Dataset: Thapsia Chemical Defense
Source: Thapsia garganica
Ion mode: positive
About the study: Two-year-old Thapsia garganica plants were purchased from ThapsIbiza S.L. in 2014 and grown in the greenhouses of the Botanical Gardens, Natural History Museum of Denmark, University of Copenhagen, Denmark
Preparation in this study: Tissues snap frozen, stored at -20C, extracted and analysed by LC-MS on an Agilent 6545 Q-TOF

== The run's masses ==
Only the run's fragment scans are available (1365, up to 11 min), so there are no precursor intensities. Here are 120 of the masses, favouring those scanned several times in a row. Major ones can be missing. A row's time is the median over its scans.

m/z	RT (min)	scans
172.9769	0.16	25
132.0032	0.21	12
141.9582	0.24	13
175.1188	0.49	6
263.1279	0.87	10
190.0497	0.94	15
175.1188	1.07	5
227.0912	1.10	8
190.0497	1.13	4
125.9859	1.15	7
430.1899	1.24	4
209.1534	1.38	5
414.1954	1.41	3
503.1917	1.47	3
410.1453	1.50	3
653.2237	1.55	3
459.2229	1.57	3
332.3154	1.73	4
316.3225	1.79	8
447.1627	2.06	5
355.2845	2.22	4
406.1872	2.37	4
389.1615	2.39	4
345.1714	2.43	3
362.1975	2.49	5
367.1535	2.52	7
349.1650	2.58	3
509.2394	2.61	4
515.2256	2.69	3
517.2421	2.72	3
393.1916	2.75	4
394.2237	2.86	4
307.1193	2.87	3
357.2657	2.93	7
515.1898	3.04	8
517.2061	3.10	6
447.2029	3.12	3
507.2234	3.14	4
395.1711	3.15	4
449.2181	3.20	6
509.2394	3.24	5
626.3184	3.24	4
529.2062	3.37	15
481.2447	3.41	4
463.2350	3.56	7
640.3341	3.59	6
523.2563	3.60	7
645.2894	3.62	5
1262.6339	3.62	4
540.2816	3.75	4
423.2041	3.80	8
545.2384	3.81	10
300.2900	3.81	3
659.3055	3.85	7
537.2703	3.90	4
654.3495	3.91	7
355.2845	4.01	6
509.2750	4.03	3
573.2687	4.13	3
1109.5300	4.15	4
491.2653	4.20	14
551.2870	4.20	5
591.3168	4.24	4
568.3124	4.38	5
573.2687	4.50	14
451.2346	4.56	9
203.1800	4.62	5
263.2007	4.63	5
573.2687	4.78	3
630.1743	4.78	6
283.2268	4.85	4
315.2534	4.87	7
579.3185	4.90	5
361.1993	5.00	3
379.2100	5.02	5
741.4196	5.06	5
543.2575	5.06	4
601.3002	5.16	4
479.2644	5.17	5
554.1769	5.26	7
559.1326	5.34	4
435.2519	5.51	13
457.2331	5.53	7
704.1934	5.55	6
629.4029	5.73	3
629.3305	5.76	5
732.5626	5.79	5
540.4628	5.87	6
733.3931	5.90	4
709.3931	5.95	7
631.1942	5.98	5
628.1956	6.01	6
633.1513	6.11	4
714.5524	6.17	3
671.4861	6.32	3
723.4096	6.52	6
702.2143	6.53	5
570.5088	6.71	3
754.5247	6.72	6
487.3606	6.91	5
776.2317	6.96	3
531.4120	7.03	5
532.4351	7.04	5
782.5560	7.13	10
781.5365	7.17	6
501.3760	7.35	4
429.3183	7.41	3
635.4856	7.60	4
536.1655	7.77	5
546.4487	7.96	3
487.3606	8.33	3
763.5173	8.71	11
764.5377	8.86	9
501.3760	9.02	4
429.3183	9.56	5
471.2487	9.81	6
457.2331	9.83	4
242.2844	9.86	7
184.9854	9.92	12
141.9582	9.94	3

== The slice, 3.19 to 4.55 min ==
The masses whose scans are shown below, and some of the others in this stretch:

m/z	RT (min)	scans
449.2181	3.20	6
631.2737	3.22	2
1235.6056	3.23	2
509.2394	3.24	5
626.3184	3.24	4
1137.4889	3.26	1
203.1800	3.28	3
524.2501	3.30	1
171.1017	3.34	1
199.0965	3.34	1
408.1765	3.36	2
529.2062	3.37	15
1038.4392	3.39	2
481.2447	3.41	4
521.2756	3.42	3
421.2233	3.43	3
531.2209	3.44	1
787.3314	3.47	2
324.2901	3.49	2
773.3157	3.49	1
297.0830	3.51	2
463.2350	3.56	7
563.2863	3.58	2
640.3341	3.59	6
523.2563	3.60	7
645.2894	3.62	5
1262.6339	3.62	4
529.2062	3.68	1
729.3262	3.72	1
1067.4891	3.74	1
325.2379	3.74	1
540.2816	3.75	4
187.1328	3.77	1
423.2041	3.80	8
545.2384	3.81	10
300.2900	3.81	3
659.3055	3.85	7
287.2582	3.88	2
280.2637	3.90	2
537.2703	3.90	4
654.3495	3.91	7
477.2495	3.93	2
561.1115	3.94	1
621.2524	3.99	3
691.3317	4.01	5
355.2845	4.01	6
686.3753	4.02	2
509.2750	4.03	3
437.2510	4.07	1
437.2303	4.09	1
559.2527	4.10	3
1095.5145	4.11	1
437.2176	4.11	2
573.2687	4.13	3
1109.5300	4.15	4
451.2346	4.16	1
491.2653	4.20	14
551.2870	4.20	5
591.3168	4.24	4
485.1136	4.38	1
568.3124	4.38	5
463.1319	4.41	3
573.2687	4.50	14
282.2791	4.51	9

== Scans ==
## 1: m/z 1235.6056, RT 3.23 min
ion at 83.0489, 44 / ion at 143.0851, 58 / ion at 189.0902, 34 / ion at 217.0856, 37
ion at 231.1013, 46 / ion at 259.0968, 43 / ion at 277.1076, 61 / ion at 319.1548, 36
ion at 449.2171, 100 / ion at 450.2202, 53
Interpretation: Best ion formula, uncertain: C59H95O27+. (p = 0.86).
Peak formulas, by exact mass: 83.0489: C5H7O+; 143.0851: C11H11+; 189.0902: C12H13O2+; 217.0856: C13H13O3+; 231.1013: C14H15O3+; 259.0968: C15H15O4+; 277.1076: C15H17O5+; 449.2171: C24H33O8+

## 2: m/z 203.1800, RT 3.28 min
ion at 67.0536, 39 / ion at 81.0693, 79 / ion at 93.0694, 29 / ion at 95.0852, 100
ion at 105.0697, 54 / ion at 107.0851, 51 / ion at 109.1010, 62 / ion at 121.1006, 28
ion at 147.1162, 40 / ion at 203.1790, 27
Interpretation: Composition C15H23+; not identified further. (p = 1.00).
Peak formulas, by exact mass: 67.0536: C5H7+; 81.0693: C6H9+; 93.0694: C7H9+; 95.0852: C7H11+; 105.0697: C8H9+ (C7H14 lost); 107.0851: C8H11+ (C7H12 lost); 109.1010: C8H13+ (C7H10 lost); 121.1006: C9H13+ (C6H10 lost); 147.1162: C11H15+ (C4H8 lost); 203.1790: C15H23+ precursor

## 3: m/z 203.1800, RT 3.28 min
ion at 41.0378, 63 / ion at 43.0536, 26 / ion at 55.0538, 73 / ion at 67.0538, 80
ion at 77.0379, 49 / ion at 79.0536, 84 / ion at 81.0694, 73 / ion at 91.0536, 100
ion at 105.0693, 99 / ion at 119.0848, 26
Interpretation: Composition C15H23+; not identified further. (p = 0.92).
Peak formulas, by exact mass: 41.0378: C3H5+; 43.0536: C3H7+; 55.0538: C4H7+; 67.0538: C5H7+; 77.0379: C6H5+; 79.0536: C6H7+; 81.0694: C6H9+; 91.0536: C7H7+; 105.0693: C8H9+ (C7H14 lost); 119.0848: C9H11+ (C6H12 lost)

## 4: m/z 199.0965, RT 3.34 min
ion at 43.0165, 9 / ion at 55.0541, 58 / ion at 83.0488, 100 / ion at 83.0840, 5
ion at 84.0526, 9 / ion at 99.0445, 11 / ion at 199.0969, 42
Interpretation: Composition C10H15O4+; not identified further. (p = 0.99).
Structure candidates for C10H14O4 [M+H]+, most likely first: 2-methylbut-2-enoyl 2-methylbut-2-eneperoxoate, CC=C(C)C(=O)OOC(=O)C(C)=CC (13%); (3-methoxy-2-methyl-3-oxoprop-1-enyl) 2-methylbut-2-enoate, CC=C(C)C(=O)OC=C(C)C(=O)OC (9%); something else (78%)
Peak formulas, by exact mass: 55.0541: C4H7+; 83.0488: C5H7O+; 99.0445: C5H7O2+; 199.0969: C10H15O4+ precursor

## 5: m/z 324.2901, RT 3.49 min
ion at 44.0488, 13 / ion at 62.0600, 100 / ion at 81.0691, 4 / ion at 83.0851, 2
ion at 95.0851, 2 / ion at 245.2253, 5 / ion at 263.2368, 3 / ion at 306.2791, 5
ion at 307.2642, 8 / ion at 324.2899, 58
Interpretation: [M+H]+ of NAE 18:2, C20H37NO2. (p = 0.95).
Peak formulas, by exact mass: 44.0488: C2H6N+; 62.0600: C2H8NO+; 245.2253: C18H29+; 306.2791: C20H36NO+ (H2O lost); 324.2899: C20H38NO2+ precursor

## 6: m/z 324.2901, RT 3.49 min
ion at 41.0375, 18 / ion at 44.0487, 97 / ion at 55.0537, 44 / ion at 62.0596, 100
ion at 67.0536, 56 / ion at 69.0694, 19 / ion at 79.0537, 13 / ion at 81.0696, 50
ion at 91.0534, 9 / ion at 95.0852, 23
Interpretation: Level 3: NAE 18:2 | C20H37NO2 | [M+H]+.
Peak formulas, by exact mass: 41.0375: C3H5+; 44.0487: C2H6N+; 55.0537: C4H7+; 62.0596: C2H8NO+; 67.0536: C5H7+; 69.0694: C5H9+; 79.0537: C6H7+; 81.0696: C6H9+; 91.0534: C7H7+; 95.0852: C7H11+

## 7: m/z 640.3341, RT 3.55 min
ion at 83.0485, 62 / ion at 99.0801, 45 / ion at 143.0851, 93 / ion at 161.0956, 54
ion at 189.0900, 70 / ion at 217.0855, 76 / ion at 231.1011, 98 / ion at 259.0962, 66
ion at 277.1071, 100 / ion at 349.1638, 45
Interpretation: C32H50NO12+; most likely C32H46O12 as [M+NH4]+. No structure assigned. (p = 0.97). Class: Carboxylic acids and derivatives.
Structure candidates for C32H46O12 [M+NH4]+, most likely first: thapsigargicin, CC=C(C)C(=O)OC1C(C)=C2C(C1OC(=O)CCCCC)C(C)(OC(C)=O)CC(OC(=O)CCC)C1(O)C2OC(=O)C1(C)O (43%); CC=C(C)C(=O)OC1C(C)=C2C(C1OC(=O)CCCC)C(C)(OC(C)=O)CC(OC(=O)C(C)CC)C1(O)C2OC(=O)C1(C)O (7%); something else (50%)
Peak formulas, by exact mass: 83.0485: C5H7O+; 99.0801: C6H11O+; 143.0851: C11H11+; 161.0956: C11H13O+; 189.0900: C12H13O2+; 217.0855: C13H13O3+; 231.1011: C14H15O3+; 259.0962: C15H15O4+; 277.1071: C15H17O5+; 349.1638: C19H25O6+

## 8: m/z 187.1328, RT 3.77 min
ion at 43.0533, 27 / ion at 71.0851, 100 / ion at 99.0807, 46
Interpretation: Composition C10H19O3+; not identified further. May be an in-source fragment. (p = 0.97).
Peak formulas, by exact mass: 43.0533: C3H7+; 71.0851: C5H11+; 99.0807: C6H11O+ (C4H8O2 lost)

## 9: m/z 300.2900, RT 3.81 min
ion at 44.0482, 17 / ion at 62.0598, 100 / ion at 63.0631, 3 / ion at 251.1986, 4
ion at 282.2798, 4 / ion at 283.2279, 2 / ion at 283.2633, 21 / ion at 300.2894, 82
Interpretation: Level 3: NAE 16:0 | C18H37NO2 | [M+H]+.
Peak formulas, by exact mass: 62.0598: C2H8NO+; 283.2633: C18H35O2+ (NH3 lost); 300.2894: C18H38NO2+ precursor

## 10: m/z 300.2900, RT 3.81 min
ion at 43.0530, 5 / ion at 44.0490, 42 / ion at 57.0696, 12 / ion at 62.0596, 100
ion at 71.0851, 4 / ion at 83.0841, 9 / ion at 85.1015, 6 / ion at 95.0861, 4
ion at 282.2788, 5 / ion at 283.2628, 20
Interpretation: Level 2: Palmitoylethanolamide | C18H37NO2 | [M+H]+ | CCCCCCCCCCCCCCCC(=O)NCCO Branching and double-bond position are not determined by this spectrum. Class: Organic acids and derivatives > Carboximidic acids and derivatives.
Peak formulas, by exact mass: 44.0490: C2H6N+; 57.0696: C4H9+; 62.0596: C2H8NO+; 71.0851: C5H11+; 85.1015: C6H13+; 95.0861: C7H11+; 282.2788: C18H36NO+ (H2O lost); 283.2628: C18H35O2+ (NH3 lost)

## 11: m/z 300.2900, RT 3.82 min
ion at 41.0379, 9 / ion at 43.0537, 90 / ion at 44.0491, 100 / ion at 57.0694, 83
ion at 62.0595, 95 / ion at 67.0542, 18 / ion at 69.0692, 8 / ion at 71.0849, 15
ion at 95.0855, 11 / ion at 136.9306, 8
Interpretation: Neutral formula C18H37NO2 ([M+H]+); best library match Palmitoylethanolamide, SMILES CCCCCCCCCCCCCCCC(=O)NCCO. Branching and double-bond position are not determined by this spectrum. Belongs to Organic acids and derivatives > Carboximidic acids and derivatives.
Peak formulas, by exact mass: 41.0379: C3H5+; 43.0537: C3H7+; 44.0491: C2H6N+; 57.0694: C4H9+; 62.0595: C2H8NO+; 67.0542: C5H7+; 69.0692: C5H9+; 71.0849: C5H11+; 95.0855: C7H11+

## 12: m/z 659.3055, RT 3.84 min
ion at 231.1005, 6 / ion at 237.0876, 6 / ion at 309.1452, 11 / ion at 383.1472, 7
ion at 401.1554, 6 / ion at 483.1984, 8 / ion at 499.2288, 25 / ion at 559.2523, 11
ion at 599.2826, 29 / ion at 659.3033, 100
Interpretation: C33H48NaO12+; most likely C33H48O12 as [M+Na]+. No structure assigned. (p = 0.96). Class: Carboxylic acids and derivatives.
Structure candidates for C33H48O12 [M+Na]+, most likely first: CC=C(C)C(=O)OC1C(C)=C2C(C1OC(=O)CCCCCCC)C(C)(OC(C)=O)CC(OC(=O)CC)C1(O)C2OC(=O)C1(C)O (7%); CC=C(C)C(=O)OC1C(C)=C2C(C1OC(=O)CCCCC)C(C)(OC(C)=O)CC(OC(=O)C(C)CC)C1(O)C2OC(=O)C1(C)O (in silico) (7%); CC=C(C)C(=O)OC1C(C)=C2C(C1OC(=O)CCCCC)C(C)(OC(C)=O)CC(OC(=O)CCC)C1(O)C2OC2OCOC21C (4%); something else (82%)
Peak formulas, by exact mass: 231.1005: C14H15O3+; 237.0876: C14H14NaO2+; 309.1452: C18H22NaO3+; 401.1554: C20H26NaO7+; 483.1984: C25H32NaO8+; 499.2288: C26H36NaO8+; 659.3033: C33H48NaO12+ precursor

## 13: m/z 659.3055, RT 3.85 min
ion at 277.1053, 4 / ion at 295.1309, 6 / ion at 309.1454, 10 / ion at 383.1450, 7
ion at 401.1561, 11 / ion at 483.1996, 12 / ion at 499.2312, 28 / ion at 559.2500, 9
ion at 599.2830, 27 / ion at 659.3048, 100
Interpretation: C33H48NaO12+; most likely C33H48O12 as [M+Na]+. No structure assigned. (p = 0.95). Class: Carboxylic acids and derivatives.
Structure candidates for C33H48O12 [M+Na]+, most likely first: CC=C(C)C(=O)OC1C(C)=C2C(C1OC(=O)CCCCCCC)C(C)(OC(C)=O)CC(OC(=O)CC)C1(O)C2OC(=O)C1(C)O (7%); CC=C(C)C(=O)OC1C(C)=C2C(C1OC(=O)CCCCC)C(C)(OC(C)=O)CC(OC(=O)C(C)CC)C1(O)C2OC(=O)C1(C)O (in silico) (7%); CC=C(C)C(=O)OC1C(C)=C2C(C1OC(=O)CCCCC)C(C)(OC(C)=O)CC(OC(=O)CCC)C1(O)C2OC2OCOC21C (4%); something else (82%)
Peak formulas, by exact mass: 309.1454: C18H22NaO3+; 383.1450: C20H24NaO6+; 401.1561: C20H26NaO7+; 483.1996: C25H32NaO8+; 659.3048: C33H48NaO12+ precursor

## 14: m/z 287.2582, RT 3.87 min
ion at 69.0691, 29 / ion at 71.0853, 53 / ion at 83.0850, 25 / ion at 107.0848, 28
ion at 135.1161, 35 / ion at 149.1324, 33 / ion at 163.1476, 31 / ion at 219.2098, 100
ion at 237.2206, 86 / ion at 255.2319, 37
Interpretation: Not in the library, but it fragments like 16-hydroxypalmitic acid (O=C(O)CCCCCCCCCCCCCCCO) offset by +14.0157 = +CH2. That gives C17H34O3 ([M+H]+). Reads as one more CH2 (methylated form or homolog).
Peak formulas, by exact mass: 69.0691: C5H9+; 71.0853: C5H11+; 83.0850: C6H11+; 107.0848: C8H11+; 135.1161: C10H15+; 149.1324: C11H17+; 219.2098: C16H27+; 237.2206: C16H29O+; 255.2319: C16H31O2+ (CH4O lost)

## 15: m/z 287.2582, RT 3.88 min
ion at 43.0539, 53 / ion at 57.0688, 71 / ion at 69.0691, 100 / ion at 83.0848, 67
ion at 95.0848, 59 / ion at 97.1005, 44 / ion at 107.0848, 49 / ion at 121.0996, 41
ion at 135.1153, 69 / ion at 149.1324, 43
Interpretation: C17H35O3+; most likely C17H34O3 as [M+H]+. No structure assigned. (p = 0.97). Class: Fatty Acyls.
Structure candidates for C17H34O3 [M+H]+, most likely first: methyl 10-hydroxyhexadecanoate, CCCCCCC(O)CCCCCCCCC(=O)OC (5%); methyl 9-hydroxyhexadecanoate, CCCCCCCC(O)CCCCCCCC(=O)OC (5%); Methyl 16-hydroxyhexadecanoate, COC(=O)CCCCCCCCCCCCCCCO (4%); methyl 8-hydroxyhexadecanoate, CCCCCCCCC(O)CCCCCCC(=O)OC (3%); methyl 7-hydroxyhexadecanoate, CCCCCCCCCC(O)CCCCCC(=O)OC (3%); something else (80%)
Peak formulas, by exact mass: 43.0539: C3H7+; 57.0688: C4H9+; 69.0691: C5H9+; 83.0848: C6H11+; 95.0848: C7H11+; 97.1005: C7H13+; 107.0848: C8H11+; 149.1324: C11H17+

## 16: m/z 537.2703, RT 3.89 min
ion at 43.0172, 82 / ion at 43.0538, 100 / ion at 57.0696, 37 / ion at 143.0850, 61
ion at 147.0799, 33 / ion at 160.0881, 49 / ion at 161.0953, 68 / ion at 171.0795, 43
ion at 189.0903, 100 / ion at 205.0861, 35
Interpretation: Composition C28H41O10+; not identified further. (p = 0.93).
Peak formulas, by exact mass: 43.0172: C2H3O+; 43.0538: C3H7+; 57.0696: C4H9+; 143.0850: C11H11+; 147.0799: C10H11O+; 160.0881: C11H12O+•; 161.0953: C11H13O+; 171.0795: C12H11O+; 189.0903: C12H13O2+; 205.0861: C12H13O3+

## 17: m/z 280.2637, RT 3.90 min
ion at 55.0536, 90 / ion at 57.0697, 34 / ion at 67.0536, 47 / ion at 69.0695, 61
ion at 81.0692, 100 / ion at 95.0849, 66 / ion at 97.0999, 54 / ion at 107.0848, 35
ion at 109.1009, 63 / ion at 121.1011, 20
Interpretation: Composition C18H34NO+; not identified further. (p = 1.00). Class: Fatty Acyls.
Peak formulas, by exact mass: 55.0536: C4H7+; 57.0697: C4H9+; 67.0536: C5H7+; 69.0695: C5H9+; 81.0692: C6H9+; 95.0849: C7H11+; 97.0999: C7H13+; 107.0848: C8H11+; 109.1009: C8H13+; 121.1011: C9H13+

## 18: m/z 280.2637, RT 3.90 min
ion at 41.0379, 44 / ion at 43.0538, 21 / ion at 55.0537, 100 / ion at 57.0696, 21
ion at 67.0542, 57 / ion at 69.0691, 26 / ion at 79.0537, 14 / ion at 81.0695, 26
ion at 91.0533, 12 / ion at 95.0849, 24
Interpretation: Composition C18H34NO+; not identified further. (p = 1.00).
Peak formulas, by exact mass: 41.0379: C3H5+; 43.0538: C3H7+; 55.0537: C4H7+; 57.0696: C4H9+; 67.0542: C5H7+; 69.0691: C5H9+; 79.0537: C6H7+; 81.0695: C6H9+; 91.0533: C7H7+; 95.0849: C7H11+

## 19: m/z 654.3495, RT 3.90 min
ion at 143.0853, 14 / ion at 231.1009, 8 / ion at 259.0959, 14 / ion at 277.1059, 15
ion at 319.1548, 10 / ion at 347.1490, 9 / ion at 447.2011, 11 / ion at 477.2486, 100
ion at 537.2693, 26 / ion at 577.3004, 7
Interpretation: Comes out with scan 12, and the two masses fit one molecule, C33H48O12, as [M+Na]+ there and [M+NH4]+ here. The ion is then C33H52NO12+.
Structure candidates for C33H48O12 [M+NH4]+, most likely first: CC=C(C)C(=O)OC1C(C)=C2C(C1OC(=O)CCCCCC)C(C)(OC(C)=O)CC(OC(=O)CCC)C1(O)C2OC(=O)C1(C)O (in silico) (13%); CC=C(C)C(=O)OC1C(C)=C2C(C1OC(=O)CCCCCCC)C(C)(OC(C)=O)CC(OC(=O)CC)C1(O)C2OC(=O)C1(C)O (7%); CC=C(C)C(=O)OC1C(C)=C2C(C1OC(=O)CCCCC)C(C)(OC(C)=O)CC(OC(=O)CCC)C1(O)C2OC2OCOC21C (4%); something else (76%)
Peak formulas, by exact mass: 143.0853: C11H11+; 231.1009: C14H15O3+; 259.0959: C15H15O4+; 277.1059: C15H17O5+; 347.1490: C19H23O6+; 447.2011: C24H31O8+; 477.2486: C26H37O8+; 537.2693: C28H41O10+; 577.3004: C31H45O10+ (C2H7NO2 lost)

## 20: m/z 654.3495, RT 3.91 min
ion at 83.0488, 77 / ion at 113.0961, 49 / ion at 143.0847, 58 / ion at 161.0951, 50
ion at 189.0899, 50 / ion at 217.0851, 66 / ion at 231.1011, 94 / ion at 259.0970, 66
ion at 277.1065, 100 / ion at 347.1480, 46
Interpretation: Appears at about the same time as scan 12, and the two masses fit one molecule, C33H48O12, as [M+Na]+ there and [M+NH4]+ here. That would make the ion C33H52NO12+.
Structure candidates for C33H48O12 [M+NH4]+, most likely first: CC=C(C)C(=O)OC1C(C)=C2C(C1OC(=O)CCCCCC)C(C)(OC(C)=O)CC(OC(=O)CCC)C1(O)C2OC(=O)C1(C)O (in silico) (13%); CC=C(C)C(=O)OC1C(C)=C2C(C1OC(=O)CCCCCCC)C(C)(OC(C)=O)CC(OC(=O)CC)C1(O)C2OC(=O)C1(C)O (7%); CC=C(C)C(=O)OC1C(C)=C2C(C1OC(=O)CCCCC)C(C)(OC(C)=O)CC(OC(=O)CCC)C1(O)C2OC2OCOC21C (3%); something else (77%)
Peak formulas, by exact mass: 83.0488: C5H7O+; 113.0961: C7H13O+; 143.0847: C11H11+; 161.0951: C11H13O+; 189.0899: C12H13O2+; 217.0851: C13H13O3+; 231.1011: C14H15O3+; 259.0970: C15H15O4+; 277.1065: C15H17O5+; 347.1480: C19H23O6+

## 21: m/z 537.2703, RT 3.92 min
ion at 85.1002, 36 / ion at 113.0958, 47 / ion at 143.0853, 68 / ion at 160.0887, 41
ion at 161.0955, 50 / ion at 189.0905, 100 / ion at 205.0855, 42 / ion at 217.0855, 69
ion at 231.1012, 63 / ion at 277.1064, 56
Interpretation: C28H41O10+; most likely C28H40O10 as [M+H]+. No structure assigned. (p = 0.90).
Peak formulas, by exact mass: 85.1002: C6H13+; 113.0958: C7H13O+; 143.0853: C11H11+; 160.0887: C11H12O+•; 161.0955: C11H13O+; 189.0905: C12H13O2+; 205.0855: C12H13O3+; 217.0855: C13H13O3+; 231.1012: C14H15O3+; 277.1064: C15H17O5+

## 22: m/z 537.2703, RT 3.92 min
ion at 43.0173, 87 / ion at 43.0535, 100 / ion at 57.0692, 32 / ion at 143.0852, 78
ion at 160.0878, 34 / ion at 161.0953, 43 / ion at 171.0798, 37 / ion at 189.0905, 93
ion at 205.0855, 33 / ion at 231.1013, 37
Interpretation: C28H41O10+; most likely C28H40O10 as [M+H]+. No structure assigned. (p = 0.92).
Peak formulas, by exact mass: 43.0173: C2H3O+; 43.0535: C3H7+; 57.0692: C4H9+; 143.0852: C11H11+; 160.0878: C11H12O+•; 161.0953: C11H13O+; 171.0798: C12H11O+; 189.0905: C12H13O2+; 205.0855: C12H13O3+; 231.1013: C14H15O3+

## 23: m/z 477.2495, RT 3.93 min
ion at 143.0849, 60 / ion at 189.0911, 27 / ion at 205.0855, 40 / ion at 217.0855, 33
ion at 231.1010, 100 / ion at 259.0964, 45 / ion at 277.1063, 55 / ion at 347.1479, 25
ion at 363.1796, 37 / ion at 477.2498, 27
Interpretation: Composition C26H37O8+; not identified further. May be an in-source fragment. (p = 0.90).
Peak formulas, by exact mass: 143.0849: C11H11+; 189.0911: C12H13O2+; 205.0855: C12H13O3+; 217.0855: C13H13O3+; 231.1010: C14H15O3+; 259.0964: C15H15O4+; 277.1063: C15H17O5+; 347.1479: C19H23O6+; 363.1796: C20H27O6+; 477.2498: C26H37O8+ precursor

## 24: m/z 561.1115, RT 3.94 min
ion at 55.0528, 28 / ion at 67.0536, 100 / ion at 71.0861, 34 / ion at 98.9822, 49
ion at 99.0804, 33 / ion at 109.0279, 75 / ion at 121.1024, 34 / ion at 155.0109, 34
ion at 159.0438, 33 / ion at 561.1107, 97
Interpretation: Formula C19H19F3N8O7S ([M+H]+), rings plus double bonds: 13. No structure assigned.
Peak formulas, by exact mass: 67.0536: C5H7+; 71.0861: C5H11+; 99.0804: C6H11O+; 109.0279: C6H5O2+; 121.1024: C6H14FO+; 561.1107: C19H20F3N8O7S+ precursor

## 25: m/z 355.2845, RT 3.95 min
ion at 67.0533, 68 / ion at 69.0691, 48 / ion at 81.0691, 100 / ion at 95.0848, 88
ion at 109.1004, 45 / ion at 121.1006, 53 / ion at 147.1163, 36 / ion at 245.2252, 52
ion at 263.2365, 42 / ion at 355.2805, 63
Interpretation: Level 3: C21H38O4 | [M+H]+ | MG 18:2 or isomer. Class: monoacylglycerol.
Peak formulas, by exact mass: 81.0691: C6H9+; 95.0848: C7H11+; 109.1004: C8H13+; 121.1006: C9H13+; 147.1163: C11H15+; 245.2252: C18H29+; 263.2365: C18H31O+ (C3H8O3 lost); 355.2805: C21H39O4+ precursor

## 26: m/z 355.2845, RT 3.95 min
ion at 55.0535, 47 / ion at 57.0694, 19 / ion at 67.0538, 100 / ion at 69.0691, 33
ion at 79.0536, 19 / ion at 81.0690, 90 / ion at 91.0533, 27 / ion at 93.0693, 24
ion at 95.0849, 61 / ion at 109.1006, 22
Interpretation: C21H38O4, [M+H]+: MG 18:2 or an isomer (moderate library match). Compound class: monoacylglycerol.
Peak formulas, by exact mass: 55.0535: C4H7+; 57.0694: C4H9+; 67.0538: C5H7+; 69.0691: C5H9+; 79.0536: C6H7+; 81.0690: C6H9+; 91.0533: C7H7+; 93.0693: C7H9+; 95.0849: C7H11+; 109.1006: C8H13+

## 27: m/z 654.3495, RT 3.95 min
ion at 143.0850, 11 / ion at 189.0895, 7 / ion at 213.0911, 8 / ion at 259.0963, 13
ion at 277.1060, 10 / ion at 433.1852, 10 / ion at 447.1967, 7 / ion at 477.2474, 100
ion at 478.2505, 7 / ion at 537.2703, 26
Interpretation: Comes out with scan 12, and the two masses fit one molecule, C33H48O12, as [M+Na]+ there and [M+NH4]+ here. So this ion is probably C33H52NO12+.
Peak formulas, by exact mass: 143.0850: C11H11+; 213.0911: C14H13O2+; 259.0963: C15H15O4+; 277.1060: C15H17O5+; 433.1852: C23H29O8+; 477.2474: C26H37O8+

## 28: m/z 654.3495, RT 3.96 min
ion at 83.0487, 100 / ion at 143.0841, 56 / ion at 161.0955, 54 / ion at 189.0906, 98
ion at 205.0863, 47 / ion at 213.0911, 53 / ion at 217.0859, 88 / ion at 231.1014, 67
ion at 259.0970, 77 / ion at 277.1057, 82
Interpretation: Elutes with scan 12, and the two masses fit one molecule, C33H48O12, as [M+Na]+ there and [M+NH4]+ here. The ion is then C33H52NO12+.
Peak formulas, by exact mass: 83.0487: C5H7O+; 161.0955: C11H13O+; 189.0906: C12H13O2+; 205.0863: C12H13O3+; 213.0911: C14H13O2+; 217.0859: C13H13O3+; 231.1014: C14H15O3+; 259.0970: C15H15O4+; 277.1057: C15H17O5+

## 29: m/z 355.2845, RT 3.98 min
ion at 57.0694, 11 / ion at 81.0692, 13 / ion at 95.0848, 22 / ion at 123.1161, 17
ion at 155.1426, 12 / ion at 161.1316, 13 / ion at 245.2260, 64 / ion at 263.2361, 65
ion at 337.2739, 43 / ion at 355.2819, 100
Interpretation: Level 3: C21H38O4 | [M+H]+ | MG 18:2 or isomer. Class: monoacylglycerol.
Peak formulas, by exact mass: 81.0692: C6H9+; 95.0848: C7H11+; 123.1161: C9H15+; 155.1426: C10H19O+; 161.1316: C12H17+; 245.2260: C18H29+; 263.2361: C18H31O+ (C3H8O3 lost); 337.2739: C21H37O3+ (H2O lost); 355.2819: C21H39O4+ precursor

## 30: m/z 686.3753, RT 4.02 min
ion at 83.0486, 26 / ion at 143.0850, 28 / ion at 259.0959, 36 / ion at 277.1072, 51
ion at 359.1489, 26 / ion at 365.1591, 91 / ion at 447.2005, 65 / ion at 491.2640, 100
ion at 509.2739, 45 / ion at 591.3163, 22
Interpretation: C34H56NO13+; most likely C34H52O13 as [M+NH4]+. No structure assigned. (p = 0.94). Class: Carboxylic acids and derivatives.
Structure candidates for C34H52O13 [M+NH4]+, most likely first: CC=C(C)C(=O)OC1C(C)=C2C(C1OC(=O)CCCCCCC)C(C)(OC(C)=O)CC(OC(=O)CCC)C(O)(C(C)(O)C(=O)O)C2O (29%); something else (71%)
Peak formulas, by exact mass: 83.0486: C5H7O+; 143.0850: C11H11+; 259.0959: C15H15O4+; 277.1072: C15H17O5+; 359.1489: C20H23O6+; 365.1591: C19H25O7+; 491.2640: C27H39O8+; 509.2739: C27H41O9+; 591.3163: C32H47O10+

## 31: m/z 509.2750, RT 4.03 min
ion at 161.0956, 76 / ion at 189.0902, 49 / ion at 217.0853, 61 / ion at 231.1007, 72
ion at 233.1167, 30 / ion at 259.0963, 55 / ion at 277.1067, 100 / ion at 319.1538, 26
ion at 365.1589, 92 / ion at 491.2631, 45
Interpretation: Composition C27H41O9+; not identified further. May be an in-source fragment. (p = 1.00).
Peak formulas, by exact mass: 161.0956: C11H13O+; 189.0902: C12H13O2+; 217.0853: C13H13O3+; 231.1007: C14H15O3+; 233.1167: C14H17O3+; 259.0963: C15H15O4+; 277.1067: C15H17O5+; 319.1538: C18H23O5+; 365.1589: C19H25O7+; 491.2631: C27H39O8+ (H2O lost)

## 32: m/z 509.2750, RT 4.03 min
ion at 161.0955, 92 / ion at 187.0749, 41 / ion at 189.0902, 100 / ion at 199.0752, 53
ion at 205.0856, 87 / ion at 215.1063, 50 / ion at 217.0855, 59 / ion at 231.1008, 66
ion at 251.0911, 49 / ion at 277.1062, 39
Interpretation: Composition C27H41O9+; not identified further. May be an in-source fragment. (p = 0.93).
Peak formulas, by exact mass: 161.0955: C11H13O+; 187.0749: C12H11O2+; 189.0902: C12H13O2+; 199.0752: C13H11O2+; 205.0856: C12H13O3+; 215.1063: C14H15O2+; 217.0855: C13H13O3+; 231.1008: C14H15O3+; 251.0911: C13H15O5+; 277.1062: C15H17O5+

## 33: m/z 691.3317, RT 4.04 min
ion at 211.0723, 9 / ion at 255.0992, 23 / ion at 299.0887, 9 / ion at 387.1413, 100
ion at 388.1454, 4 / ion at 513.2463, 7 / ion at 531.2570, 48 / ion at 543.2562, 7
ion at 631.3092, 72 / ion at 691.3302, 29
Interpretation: Comes out with scan 30, and together they fit one molecule, C34H52O13, as [M+NH4]+ there and [M+Na]+ here. [M+Na]+ of C34H52O13; best candidate, uncertain: CC=C(C)C(=O)OC1C(C)=C2C(C1OC(=O)CCCCCCC)C(C)(OC(C)=O)CC(OC(=O)CCC)C(O)(C(C)(O)C(=O)O)C2O. (p = 0.66).
Structure candidates for C34H52O13 [M+Na]+, most likely first: CC=C(C)C(=O)OC1C(C)=C2C(C1OC(=O)CCCCCCC)C(C)(OC(C)=O)CC(OC(=O)CCC)C(O)(C(C)(O)C(=O)O)C2O (66%); something else (34%)
Peak formulas, by exact mass: 211.0723: C12H12NaO2+; 255.0992: C14H16NaO3+; 299.0887: C15H16NaO5+; 513.2463: C27H38NaO8+; 543.2562: C28H40NaO9+; 691.3302: C34H52NaO13+ precursor

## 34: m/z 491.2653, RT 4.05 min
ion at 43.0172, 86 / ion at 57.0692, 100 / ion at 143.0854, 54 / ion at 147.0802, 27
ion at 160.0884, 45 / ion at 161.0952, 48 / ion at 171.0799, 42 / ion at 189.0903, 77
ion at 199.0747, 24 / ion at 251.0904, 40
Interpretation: Composition C27H39O8+; not identified further. May be an in-source fragment. (p = 0.93).
Peak formulas, by exact mass: 43.0172: C2H3O+; 57.0692: C4H9+; 143.0854: C11H11+; 147.0802: C10H11O+; 160.0884: C11H12O+•; 161.0952: C11H13O+; 171.0799: C12H11O+; 189.0903: C12H13O2+; 199.0747: C13H11O2+; 251.0904: C13H15O5+

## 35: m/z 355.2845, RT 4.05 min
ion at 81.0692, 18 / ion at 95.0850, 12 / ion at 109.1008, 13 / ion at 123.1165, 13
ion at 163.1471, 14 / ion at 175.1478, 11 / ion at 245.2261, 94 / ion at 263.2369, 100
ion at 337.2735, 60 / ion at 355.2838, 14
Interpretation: [M+H]+ of MG 18:2, C21H38O4; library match, given at the level the spectrum supports. Belongs to monoacylglycerol.
Peak formulas, by exact mass: 81.0692: C6H9+; 95.0850: C7H11+; 109.1008: C8H13+; 123.1165: C9H15+; 163.1471: C12H19+; 175.1478: C13H19+; 245.2261: C18H29+; 263.2369: C18H31O+ (C3H8O3 lost); 337.2735: C21H37O3+ (H2O lost); 355.2838: C21H39O4+ precursor

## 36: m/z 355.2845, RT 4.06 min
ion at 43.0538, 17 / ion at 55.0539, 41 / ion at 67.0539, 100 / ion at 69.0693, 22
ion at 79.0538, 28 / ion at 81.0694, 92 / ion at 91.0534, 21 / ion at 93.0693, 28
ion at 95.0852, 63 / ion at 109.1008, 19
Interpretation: [M+H]+ of C21H38O4. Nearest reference: MG 18:2; the fit is partial. Compound class: monoacylglycerol.
Peak formulas, by exact mass: 55.0539: C4H7+; 67.0539: C5H7+; 69.0693: C5H9+; 79.0538: C6H7+; 81.0694: C6H9+; 91.0534: C7H7+; 93.0693: C7H9+; 95.0852: C7H11+; 109.1008: C8H13+

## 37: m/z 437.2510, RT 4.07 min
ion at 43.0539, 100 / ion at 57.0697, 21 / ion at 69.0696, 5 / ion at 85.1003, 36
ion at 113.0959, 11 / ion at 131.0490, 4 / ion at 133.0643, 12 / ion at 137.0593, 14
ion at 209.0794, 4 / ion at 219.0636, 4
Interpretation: Fragments with one fitting formula: 113.0959 C7H13O+, 85.1003 C6H13+, 57.0697 C4H9+, 43.0539 C3H7+. Ranked ion formulas (unconfirmed): C22H38NaO7+, score 0.20. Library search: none.

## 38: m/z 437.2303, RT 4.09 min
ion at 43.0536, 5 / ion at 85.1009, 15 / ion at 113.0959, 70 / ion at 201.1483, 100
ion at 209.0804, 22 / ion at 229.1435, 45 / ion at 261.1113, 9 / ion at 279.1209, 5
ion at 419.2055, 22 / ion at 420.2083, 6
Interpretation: Ranked ion formulas (unconfirmed): C25H34NaO5+, score 0.51. The first would be C25H34O5 as [M+Na]+. If C25H34NaO5+: fragment formulas: 279.1209 C15H19O5+, 261.1113 C15H17O4+, 229.1435 C12H21O4+, 209.0804 C11H13O4+, 201.1483 C11H21O3+, 113.0959 C7H13O+, 85.1009 C6H13+, 43.0536 C3H7+. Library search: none.

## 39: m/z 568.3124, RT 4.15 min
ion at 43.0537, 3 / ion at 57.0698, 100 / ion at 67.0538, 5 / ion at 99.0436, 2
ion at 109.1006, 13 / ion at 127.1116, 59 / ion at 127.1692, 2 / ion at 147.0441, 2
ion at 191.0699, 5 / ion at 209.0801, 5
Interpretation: C29H46NO10+; most likely C29H42O10 as [M+NH4]+. No structure assigned. (p = 0.93). Class: Benzodioxoles.
Structure candidates for C29H42O10 [M+NH4]+, most likely first: Neohelmanthicin B, CC=C(C)C(=O)OC(c1cc(OC)c2c(c1)OCO2)C(C)OC(=O)C(C)(O)C(C)OC(=O)CCCCCCC (35%); something else (65%)
Peak formulas, by exact mass: 57.0698: C4H9+; 67.0538: C5H7+; 109.1006: C8H13+; 127.1116: C8H15O+; 191.0699: C11H11O3+; 209.0801: C11H13O4+

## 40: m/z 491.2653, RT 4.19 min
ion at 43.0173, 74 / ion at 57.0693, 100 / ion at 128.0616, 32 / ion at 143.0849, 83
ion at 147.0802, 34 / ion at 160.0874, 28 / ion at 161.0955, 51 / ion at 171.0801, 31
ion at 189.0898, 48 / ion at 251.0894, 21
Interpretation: Composition C27H39O8+; not identified further. (p = 0.93).
Peak formulas, by exact mass: 43.0173: C2H3O+; 57.0693: C4H9+; 128.0616: C10H8+•; 143.0849: C11H11+; 147.0802: C10H11O+; 160.0874: C11H12O+•; 161.0955: C11H13O+; 171.0801: C12H11O+; 189.0898: C12H13O2+

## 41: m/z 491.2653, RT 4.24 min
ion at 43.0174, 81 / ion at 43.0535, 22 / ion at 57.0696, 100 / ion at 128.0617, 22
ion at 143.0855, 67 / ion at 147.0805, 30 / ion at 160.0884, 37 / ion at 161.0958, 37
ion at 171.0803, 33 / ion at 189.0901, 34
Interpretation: Composition C27H39O8+; not identified further. (p = 0.93).
Peak formulas, by exact mass: 43.0174: C2H3O+; 43.0535: C3H7+; 57.0696: C4H9+; 128.0617: C10H8+•; 143.0855: C11H11+; 147.0805: C10H11O+; 160.0884: C11H12O+•; 161.0958: C11H13O+; 171.0803: C12H11O+; 189.0901: C12H13O2+

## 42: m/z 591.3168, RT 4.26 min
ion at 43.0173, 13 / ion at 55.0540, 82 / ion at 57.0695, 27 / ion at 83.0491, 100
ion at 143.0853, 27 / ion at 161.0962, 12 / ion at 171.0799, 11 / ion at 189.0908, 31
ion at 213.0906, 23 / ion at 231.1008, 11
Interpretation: Composition C32H47O10+; not identified further. (p = 0.97).
Peak formulas, by exact mass: 43.0173: C2H3O+; 55.0540: C4H7+; 57.0695: C4H9+; 83.0491: C5H7O+; 143.0853: C11H11+; 161.0962: C11H13O+; 171.0799: C12H11O+; 189.0908: C12H13O2+; 213.0906: C14H13O2+; 231.1008: C14H15O3+

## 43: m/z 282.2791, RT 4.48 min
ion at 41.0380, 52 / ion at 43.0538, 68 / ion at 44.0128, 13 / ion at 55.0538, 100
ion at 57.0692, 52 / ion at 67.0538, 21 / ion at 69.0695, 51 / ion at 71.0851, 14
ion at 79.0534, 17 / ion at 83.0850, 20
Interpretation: C18H36NO+; most likely C18H35NO as [M+H]+. No structure assigned. (p = 0.96).
Peak formulas, by exact mass: 41.0380: C3H5+; 43.0538: C3H7+; 44.0128: CH2NO+; 55.0538: C4H7+; 57.0692: C4H9+; 67.0538: C5H7+; 69.0695: C5H9+; 71.0851: C5H11+; 79.0534: C6H7+; 83.0850: C6H11+

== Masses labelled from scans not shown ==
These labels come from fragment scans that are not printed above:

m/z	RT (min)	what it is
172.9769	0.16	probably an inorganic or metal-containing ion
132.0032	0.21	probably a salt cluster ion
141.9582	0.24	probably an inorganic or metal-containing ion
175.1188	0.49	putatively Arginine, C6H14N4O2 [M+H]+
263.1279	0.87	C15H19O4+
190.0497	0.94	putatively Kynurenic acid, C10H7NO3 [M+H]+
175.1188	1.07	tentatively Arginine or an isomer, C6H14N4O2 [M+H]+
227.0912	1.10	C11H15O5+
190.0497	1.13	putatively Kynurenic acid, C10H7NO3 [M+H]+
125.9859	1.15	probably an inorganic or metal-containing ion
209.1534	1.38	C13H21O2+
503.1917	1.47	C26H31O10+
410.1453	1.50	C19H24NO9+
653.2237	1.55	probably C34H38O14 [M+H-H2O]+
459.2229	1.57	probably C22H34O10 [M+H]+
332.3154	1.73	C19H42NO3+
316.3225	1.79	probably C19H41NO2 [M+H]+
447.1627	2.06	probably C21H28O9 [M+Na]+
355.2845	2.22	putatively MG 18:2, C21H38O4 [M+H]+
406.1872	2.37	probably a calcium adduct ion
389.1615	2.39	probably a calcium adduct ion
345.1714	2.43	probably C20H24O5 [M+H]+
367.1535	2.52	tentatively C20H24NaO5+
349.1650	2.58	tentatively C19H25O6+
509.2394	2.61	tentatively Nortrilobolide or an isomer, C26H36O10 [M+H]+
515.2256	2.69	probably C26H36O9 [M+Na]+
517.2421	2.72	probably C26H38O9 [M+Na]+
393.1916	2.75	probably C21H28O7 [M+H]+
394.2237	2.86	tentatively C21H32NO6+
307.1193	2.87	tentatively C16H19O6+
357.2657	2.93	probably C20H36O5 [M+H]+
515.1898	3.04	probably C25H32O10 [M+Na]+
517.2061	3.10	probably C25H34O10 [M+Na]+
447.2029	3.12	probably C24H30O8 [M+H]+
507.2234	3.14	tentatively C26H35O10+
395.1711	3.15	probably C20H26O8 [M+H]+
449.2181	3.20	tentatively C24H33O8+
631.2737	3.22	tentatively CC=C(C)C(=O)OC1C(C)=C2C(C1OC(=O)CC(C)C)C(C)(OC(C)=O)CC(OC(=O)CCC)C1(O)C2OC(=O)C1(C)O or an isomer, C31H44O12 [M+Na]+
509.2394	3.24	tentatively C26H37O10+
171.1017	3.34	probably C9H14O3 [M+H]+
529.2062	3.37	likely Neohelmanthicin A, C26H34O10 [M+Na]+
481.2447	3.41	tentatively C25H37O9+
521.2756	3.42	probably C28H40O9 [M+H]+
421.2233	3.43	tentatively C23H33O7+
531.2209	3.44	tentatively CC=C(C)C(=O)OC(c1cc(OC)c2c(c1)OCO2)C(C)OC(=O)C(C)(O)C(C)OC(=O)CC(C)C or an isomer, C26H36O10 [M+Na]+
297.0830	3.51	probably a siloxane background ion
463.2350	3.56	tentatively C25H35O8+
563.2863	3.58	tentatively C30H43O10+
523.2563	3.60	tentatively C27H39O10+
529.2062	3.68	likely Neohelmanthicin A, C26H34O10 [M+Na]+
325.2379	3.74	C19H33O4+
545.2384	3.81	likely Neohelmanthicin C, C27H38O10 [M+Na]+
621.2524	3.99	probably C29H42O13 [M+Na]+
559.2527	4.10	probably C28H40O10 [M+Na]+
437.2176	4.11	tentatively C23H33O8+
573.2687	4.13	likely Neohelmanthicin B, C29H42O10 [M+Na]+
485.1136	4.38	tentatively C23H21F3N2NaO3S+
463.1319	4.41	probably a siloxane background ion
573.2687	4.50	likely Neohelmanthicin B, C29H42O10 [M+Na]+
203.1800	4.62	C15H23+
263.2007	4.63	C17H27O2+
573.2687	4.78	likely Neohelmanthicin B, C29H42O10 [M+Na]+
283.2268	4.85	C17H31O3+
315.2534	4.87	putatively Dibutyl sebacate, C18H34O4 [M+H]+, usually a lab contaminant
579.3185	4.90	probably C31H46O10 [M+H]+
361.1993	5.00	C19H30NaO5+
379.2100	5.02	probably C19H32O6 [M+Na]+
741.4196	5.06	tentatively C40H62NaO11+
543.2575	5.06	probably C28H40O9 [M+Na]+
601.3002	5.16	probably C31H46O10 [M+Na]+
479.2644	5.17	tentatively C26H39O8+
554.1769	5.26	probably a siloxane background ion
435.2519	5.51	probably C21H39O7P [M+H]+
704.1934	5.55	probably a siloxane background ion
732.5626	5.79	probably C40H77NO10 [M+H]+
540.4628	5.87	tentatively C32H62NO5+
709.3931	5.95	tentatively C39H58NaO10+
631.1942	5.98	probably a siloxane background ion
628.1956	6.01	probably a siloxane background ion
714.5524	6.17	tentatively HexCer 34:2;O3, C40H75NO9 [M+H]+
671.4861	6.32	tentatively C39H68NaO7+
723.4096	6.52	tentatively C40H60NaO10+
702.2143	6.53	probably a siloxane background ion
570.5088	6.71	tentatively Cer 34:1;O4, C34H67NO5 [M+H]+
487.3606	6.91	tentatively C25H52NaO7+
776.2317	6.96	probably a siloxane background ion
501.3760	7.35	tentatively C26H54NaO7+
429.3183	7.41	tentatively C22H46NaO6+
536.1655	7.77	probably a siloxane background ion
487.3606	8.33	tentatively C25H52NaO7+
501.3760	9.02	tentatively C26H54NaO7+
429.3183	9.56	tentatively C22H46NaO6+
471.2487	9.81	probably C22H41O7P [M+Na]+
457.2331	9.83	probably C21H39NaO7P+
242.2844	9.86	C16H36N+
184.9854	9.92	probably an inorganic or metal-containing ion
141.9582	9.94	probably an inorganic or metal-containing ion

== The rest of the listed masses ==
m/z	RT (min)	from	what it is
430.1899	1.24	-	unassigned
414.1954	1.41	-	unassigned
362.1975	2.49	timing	probably [M+NH4]+ of the molecule that gives 345.1714 (C20H24O5)
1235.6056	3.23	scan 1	tentatively C59H95O27+
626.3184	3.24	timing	probably [M+NH4]+ of the molecule that gives 631.2737 (C31H44O12)
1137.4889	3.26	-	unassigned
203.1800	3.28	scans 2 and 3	C15H23+
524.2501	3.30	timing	probably [M+NH4]+ of the molecule that gives 529.2062 (likely Neohelmanthicin A)
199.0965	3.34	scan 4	C10H15O4+
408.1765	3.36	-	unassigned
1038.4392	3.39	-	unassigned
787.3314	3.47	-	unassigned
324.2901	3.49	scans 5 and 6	NAE 18:2, C20H37NO2 [M+H]+
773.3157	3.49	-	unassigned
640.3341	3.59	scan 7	probably C32H46O12 [M+NH4]+
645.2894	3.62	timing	probably [M+Na]+ of the molecule that gives 640.3341 (C32H46O12)
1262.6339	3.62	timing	probably [2M+NH4]+ of the molecule that gives 640.3341 (C32H46O12)
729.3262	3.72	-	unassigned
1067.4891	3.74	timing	probably [2M+Na]+ of the molecule that gives 545.2384 (likely Neohelmanthicin C)
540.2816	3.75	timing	probably [M+NH4]+ of the molecule that gives 545.2384 (likely Neohelmanthicin C)
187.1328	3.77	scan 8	C10H19O3+
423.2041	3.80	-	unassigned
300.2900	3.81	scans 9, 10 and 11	NAE 16:0, C18H37NO2 [M+H]+
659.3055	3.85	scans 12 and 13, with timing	probably [M+Na]+ of the molecule that gives 654.3495 (C33H48O12)
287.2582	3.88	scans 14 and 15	probably C17H34O3 [M+H]+
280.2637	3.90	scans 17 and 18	C18H34NO+
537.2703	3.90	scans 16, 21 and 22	probably C28H40O10 [M+H]+
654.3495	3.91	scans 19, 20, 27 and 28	probably C33H48O12 [M+NH4]+
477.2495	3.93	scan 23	probably C26H37O8+
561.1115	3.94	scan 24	probably C19H19F3N8O7S [M+H]+
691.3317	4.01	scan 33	tentatively CC=C(C)C(=O)OC1C(C)=C2C(C1OC(=O)CCCCCCC)C(C)(OC(C)=O)CC(OC(=O)CCC)C(O)(C(C)(O)C(=O)O)C2O, C34H52O13 [M+Na]+
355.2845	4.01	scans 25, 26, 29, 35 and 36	putatively MG 18:2, C21H38O4 [M+H]+
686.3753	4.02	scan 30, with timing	probably [M+NH4]+ of the molecule that gives 691.3317 (C34H52O13)
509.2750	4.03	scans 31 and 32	C27H41O9+
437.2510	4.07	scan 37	unassigned
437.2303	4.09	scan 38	unassigned
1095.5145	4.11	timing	probably [2M+Na]+ of the molecule that gives 559.2527 (C28H40O10)
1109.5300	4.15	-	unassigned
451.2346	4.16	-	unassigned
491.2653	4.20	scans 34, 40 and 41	C27H39O8+
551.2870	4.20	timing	probably [M+H]+ of the molecule that gives 573.2687 (likely Neohelmanthicin B)
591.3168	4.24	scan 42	C32H47O10+
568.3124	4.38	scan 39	probably C29H42O10 [M+NH4]+
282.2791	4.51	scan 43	probably C18H35NO [M+H]+
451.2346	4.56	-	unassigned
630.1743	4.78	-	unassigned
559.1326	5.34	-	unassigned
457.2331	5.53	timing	probably [M+Na]+ of the molecule that gives 435.2519 (C21H39O7P)
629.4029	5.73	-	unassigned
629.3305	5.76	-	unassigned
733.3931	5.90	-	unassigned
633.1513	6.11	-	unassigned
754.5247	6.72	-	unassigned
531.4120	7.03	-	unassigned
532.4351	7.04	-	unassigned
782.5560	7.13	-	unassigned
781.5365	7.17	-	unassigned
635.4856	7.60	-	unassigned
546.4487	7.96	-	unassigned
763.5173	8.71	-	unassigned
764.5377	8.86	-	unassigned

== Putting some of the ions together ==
- At 2.43 min, 2 masses probably come from one molecule, C20H24O5: 345.1714 [M+H]+ and 362.1975 [M+NH4]+.
- At 3.22 min, 2 masses probably come from one molecule, tentatively CC=C(C)C(=O)OC1C(C)=C2C(C1OC(=O)CC(C)C)C(C)(OC(C)=O)CC(OC(=O)CCC)C1(O)C2OC(=O)C1(C)O or an isomer (C31H44O12): 631.2737 [M+Na]+ and 626.3184 [M+NH4]+.
- At 3.37 min, 2 masses probably come from one molecule, likely Neohelmanthicin A (C26H34O10): 529.2062 [M+Na]+ and 524.2501 [M+NH4]+.
- At 3.59 min, 3 masses probably come from one molecule, C32H46O12: 640.3341 [M+NH4]+, 645.2894 [M+Na]+ and 1262.6339 [2M+NH4]+.
- At 3.81 min, 3 masses probably come from one molecule, likely Neohelmanthicin C (C27H38O10): 545.2384 [M+Na]+, 540.2816 [M+NH4]+ and 1067.4891 [2M+Na]+.
- At 3.91 min, 2 masses probably come from one molecule, C33H48O12: 654.3495 [M+NH4]+ and 659.3055 [M+Na]+.
- At 4.01 min, 2 masses probably come from one molecule, tentatively CC=C(C)C(=O)OC1C(C)=C2C(C1OC(=O)CCCCCCC)C(C)(OC(C)=O)CC(OC(=O)CCC)C(O)(C(C)(O)C(=O)O)C2O (C34H52O13): 691.3317 [M+Na]+ and 686.3753 [M+NH4]+.
- At 4.10 min, 2 masses probably come from one molecule, C28H40O10: 559.2527 [M+Na]+ and 1095.5145 [2M+Na]+.
- At 4.13 min, 2 masses probably come from one molecule, likely Neohelmanthicin B (C29H42O10): 573.2687 [M+Na]+ and 551.2870 [M+H]+.
- At 5.51 min, 2 masses probably come from one molecule, C21H39O7P: 435.2519 [M+H]+ and 457.2331 [M+Na]+.